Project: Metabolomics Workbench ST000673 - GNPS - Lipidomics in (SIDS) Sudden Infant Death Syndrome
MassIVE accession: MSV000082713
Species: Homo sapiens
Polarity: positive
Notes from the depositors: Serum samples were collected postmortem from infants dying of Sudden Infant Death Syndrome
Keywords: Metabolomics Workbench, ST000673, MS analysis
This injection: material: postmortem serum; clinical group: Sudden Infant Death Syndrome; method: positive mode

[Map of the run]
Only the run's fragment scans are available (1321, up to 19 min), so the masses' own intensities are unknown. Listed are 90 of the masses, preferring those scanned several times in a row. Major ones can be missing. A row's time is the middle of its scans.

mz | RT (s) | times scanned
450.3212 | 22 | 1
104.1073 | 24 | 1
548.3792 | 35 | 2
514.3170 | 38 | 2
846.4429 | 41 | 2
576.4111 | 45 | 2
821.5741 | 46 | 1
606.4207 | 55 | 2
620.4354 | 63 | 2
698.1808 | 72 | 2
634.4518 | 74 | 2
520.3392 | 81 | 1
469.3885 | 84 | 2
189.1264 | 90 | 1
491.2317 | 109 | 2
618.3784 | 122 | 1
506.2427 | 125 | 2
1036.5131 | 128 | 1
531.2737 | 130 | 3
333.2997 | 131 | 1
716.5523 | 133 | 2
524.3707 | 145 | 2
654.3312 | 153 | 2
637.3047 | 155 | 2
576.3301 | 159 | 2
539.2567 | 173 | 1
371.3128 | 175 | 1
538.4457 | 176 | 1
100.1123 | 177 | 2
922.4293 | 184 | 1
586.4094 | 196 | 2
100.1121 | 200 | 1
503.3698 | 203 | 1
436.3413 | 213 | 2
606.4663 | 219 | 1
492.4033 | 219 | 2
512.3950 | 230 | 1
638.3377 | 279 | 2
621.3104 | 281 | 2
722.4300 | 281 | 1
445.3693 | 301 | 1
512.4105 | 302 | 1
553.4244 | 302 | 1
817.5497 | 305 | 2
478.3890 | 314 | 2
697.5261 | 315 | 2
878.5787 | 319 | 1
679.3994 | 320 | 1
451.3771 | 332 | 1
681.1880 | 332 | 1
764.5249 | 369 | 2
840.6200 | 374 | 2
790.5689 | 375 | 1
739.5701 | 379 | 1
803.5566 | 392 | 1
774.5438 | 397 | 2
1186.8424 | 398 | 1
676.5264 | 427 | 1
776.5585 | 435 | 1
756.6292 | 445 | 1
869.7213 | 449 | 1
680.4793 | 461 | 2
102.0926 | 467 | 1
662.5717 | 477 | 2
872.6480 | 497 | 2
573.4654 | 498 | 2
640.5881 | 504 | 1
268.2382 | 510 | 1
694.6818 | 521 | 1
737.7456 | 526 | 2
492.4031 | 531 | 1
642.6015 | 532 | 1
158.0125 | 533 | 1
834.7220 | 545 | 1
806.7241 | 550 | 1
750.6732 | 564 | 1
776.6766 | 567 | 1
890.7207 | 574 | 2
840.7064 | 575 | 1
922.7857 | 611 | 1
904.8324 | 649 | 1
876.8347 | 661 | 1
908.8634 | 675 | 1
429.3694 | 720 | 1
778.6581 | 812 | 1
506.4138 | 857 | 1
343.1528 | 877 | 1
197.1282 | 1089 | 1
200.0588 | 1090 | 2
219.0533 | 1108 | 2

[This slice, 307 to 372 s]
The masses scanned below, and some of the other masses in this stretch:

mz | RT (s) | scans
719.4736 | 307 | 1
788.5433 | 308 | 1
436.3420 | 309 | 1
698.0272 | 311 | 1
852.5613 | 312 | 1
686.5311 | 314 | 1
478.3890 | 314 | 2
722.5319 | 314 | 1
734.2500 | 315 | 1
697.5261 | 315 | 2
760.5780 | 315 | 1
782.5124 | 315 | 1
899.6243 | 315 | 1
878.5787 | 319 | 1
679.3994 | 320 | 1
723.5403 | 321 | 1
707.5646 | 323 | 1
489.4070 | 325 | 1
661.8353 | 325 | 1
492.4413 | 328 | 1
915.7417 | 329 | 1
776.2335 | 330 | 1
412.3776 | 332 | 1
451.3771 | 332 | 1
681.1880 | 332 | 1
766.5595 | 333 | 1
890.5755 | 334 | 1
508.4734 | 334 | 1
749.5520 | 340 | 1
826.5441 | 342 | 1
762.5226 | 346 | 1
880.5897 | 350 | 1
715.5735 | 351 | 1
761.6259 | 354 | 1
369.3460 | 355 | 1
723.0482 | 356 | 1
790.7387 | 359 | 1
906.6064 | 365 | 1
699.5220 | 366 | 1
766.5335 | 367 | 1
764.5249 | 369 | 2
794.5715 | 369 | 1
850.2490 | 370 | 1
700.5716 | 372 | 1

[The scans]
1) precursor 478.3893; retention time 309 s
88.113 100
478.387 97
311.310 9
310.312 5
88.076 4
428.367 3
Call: Tentative composition C29H52NO4+.
Fragment ions:
- 88.076: C4H10NO+
- 88.113: C5H14N+
- 310.312: C20H40NO+
- 478.387: precursor

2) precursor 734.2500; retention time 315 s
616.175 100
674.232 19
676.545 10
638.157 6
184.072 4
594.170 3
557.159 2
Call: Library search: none. Tentative formulas, best first: C31H44NO19+ 0.37. Precursor loses C2H4O2 to 674.232.

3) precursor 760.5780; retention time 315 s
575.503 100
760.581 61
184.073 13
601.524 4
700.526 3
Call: A weak lead: PC 34:2, C42H80NO8P, [M+H]+. What was isolated is the M+2 isotope of that ion.

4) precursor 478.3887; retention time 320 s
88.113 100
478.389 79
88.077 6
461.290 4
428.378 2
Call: Tentative composition C29H52NO4+. A better scan would help confirm this.

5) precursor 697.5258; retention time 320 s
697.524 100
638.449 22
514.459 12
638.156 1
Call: Likely the lipid SM 32:1;O2 (C37H75N2O6P, [M+Na]+).
Fragment ions:
- 638.449: C34H66NNaO6P+ (C3H9N lost)
- 697.524: precursor

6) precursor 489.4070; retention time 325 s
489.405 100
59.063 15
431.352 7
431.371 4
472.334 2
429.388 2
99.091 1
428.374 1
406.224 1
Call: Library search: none. No confident formula. Precursor loses C2H4O2 to 429.388. By mass alone: 99.091 C5H11N2+.

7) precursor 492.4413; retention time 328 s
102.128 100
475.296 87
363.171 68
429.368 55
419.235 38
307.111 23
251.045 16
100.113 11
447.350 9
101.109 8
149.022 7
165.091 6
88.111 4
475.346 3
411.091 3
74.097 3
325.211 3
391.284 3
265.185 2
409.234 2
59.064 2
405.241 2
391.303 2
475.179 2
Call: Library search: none. No confident formula. By mass alone: 102.128 C6H16N+, 100.113 C6H14N+.

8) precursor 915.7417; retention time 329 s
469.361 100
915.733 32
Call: Tentative composition C58H100NaO6+. A better scan would help confirm this.

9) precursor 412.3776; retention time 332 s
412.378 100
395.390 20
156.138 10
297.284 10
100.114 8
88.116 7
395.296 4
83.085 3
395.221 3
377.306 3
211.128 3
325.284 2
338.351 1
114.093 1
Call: The ion is C25H50NO3+. A better scan would help confirm this.

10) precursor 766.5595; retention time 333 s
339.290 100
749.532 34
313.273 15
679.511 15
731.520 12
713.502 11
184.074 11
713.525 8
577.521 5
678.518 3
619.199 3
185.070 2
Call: Ion C40H81NO10P+, likely [M+NH4]+ of C40H77O10P; structure open.
Fragment ions:
- 184.074: C5H15NO4P+
- 313.273: C19H37O3+
- 339.290: C21H39O3+
- 577.521: C37H69O4+
- 731.520: C40H76O9P+ (H2O + NH3 lost)
- 749.532: C40H78O10P+ (NH3 lost)

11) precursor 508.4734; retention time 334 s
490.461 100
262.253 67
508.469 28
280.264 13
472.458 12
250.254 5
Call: A weak lead: Cer 32:2;O2, C32H61NO3, [M+H]+.
Fragment ions:
- 250.254: C17H32N+
- 262.253: C18H32N+
- 280.264: C18H34NO+
- 490.461: C32H60NO2+ (H2O lost)
- 508.469: precursor

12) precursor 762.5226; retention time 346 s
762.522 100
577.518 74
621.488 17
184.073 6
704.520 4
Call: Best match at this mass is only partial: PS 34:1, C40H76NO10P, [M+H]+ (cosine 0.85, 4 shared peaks). No confident formula.

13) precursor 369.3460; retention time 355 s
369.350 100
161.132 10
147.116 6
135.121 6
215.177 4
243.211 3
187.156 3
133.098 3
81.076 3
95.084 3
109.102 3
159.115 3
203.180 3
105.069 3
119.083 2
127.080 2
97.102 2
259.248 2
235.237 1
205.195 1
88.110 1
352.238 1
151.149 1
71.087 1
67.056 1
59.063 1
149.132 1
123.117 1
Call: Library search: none. No confident formula. By mass alone: 161.132 C12H17+, 149.132 C11H17+, 123.117 C9H15+, 109.102 C8H13+, 105.069 C8H9+.

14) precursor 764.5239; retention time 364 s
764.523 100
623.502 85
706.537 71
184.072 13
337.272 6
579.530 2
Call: The ion is C43H75NO8P+.

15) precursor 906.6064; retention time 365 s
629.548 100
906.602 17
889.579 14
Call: A weak lead: PI 38:3, C47H85O13P, [M+NH4]+.
Fragment ions:
- 629.548: C41H73O4+
- 889.579: C47H86O13P+ (NH3 lost)
- 906.602: precursor

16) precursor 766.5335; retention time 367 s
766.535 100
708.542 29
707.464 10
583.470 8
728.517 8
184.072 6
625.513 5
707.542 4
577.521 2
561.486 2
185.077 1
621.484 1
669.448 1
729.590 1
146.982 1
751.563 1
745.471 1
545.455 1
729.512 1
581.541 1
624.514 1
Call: Tentative composition C41H78NNaO8P+. A better scan would help confirm this.
Fragment ions:
- 577.521: C37H69O4+
- 625.513: C39H70NaO4+
- 707.464: C38H69NaO8P+ (C3H9N lost)
- 728.517: C38H76NNaO8P+ (C3H2 lost)
- 766.535: precursor

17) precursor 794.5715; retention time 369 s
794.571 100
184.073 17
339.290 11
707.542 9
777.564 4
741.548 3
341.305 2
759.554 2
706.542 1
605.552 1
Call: Tentative composition C45H81NO8P+.
Fragment ions:
- 184.073: C5H15NO4P+
- 339.290: C21H39O3+
- 341.305: C21H41O3+
- 741.548: C45H76NO5P+•
- 777.564: C45H80NO7P+•
- 794.571: precursor

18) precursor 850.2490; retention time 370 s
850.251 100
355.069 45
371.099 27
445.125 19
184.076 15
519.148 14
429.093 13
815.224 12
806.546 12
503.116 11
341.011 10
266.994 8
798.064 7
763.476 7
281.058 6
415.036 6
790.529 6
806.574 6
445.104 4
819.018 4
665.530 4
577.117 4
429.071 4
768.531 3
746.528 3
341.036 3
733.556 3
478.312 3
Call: Likely siloxane background ion. A better scan would help confirm this.

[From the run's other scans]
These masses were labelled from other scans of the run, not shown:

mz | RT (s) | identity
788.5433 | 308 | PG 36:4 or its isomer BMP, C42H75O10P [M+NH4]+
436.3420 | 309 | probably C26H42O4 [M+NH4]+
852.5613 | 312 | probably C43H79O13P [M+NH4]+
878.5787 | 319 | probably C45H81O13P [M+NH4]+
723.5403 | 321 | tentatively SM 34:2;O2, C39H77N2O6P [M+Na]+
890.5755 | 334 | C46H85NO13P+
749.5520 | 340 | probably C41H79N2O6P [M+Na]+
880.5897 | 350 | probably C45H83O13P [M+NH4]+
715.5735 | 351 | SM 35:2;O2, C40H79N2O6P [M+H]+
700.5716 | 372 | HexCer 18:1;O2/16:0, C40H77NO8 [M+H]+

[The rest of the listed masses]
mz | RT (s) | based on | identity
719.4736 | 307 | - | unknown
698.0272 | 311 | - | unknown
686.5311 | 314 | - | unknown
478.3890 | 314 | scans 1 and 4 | tentatively C29H52NO4+
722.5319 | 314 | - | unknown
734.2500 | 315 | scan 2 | unknown
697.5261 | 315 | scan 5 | likely SM 32:1;O2, C37H75N2O6P [M+Na]+
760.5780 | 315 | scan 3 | perhaps an isotope peak of C42H81NO8P+
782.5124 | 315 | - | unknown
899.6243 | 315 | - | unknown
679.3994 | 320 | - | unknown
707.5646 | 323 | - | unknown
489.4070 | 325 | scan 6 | unknown
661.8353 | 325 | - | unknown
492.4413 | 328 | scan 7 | unknown
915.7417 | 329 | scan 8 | tentatively C58H100NaO6+
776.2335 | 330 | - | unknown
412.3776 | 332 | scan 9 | probably C25H50NO3+
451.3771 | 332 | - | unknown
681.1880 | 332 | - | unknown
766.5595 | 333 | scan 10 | probably C40H77O10P [M+NH4]+
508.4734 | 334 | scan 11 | tentatively Cer 32:2;O2, C32H61NO3 [M+H]+
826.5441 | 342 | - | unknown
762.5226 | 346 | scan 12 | unknown
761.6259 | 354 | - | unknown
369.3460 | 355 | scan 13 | unknown
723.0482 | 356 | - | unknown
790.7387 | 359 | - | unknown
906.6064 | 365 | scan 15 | tentatively PI 38:3, C47H85O13P [M+NH4]+
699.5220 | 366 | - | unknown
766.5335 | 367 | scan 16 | tentatively C41H78NNaO8P+
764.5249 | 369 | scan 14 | probably C43H75NO8P+
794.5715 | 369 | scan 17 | tentatively C45H81NO8P+
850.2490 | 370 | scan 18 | probably a siloxane background ion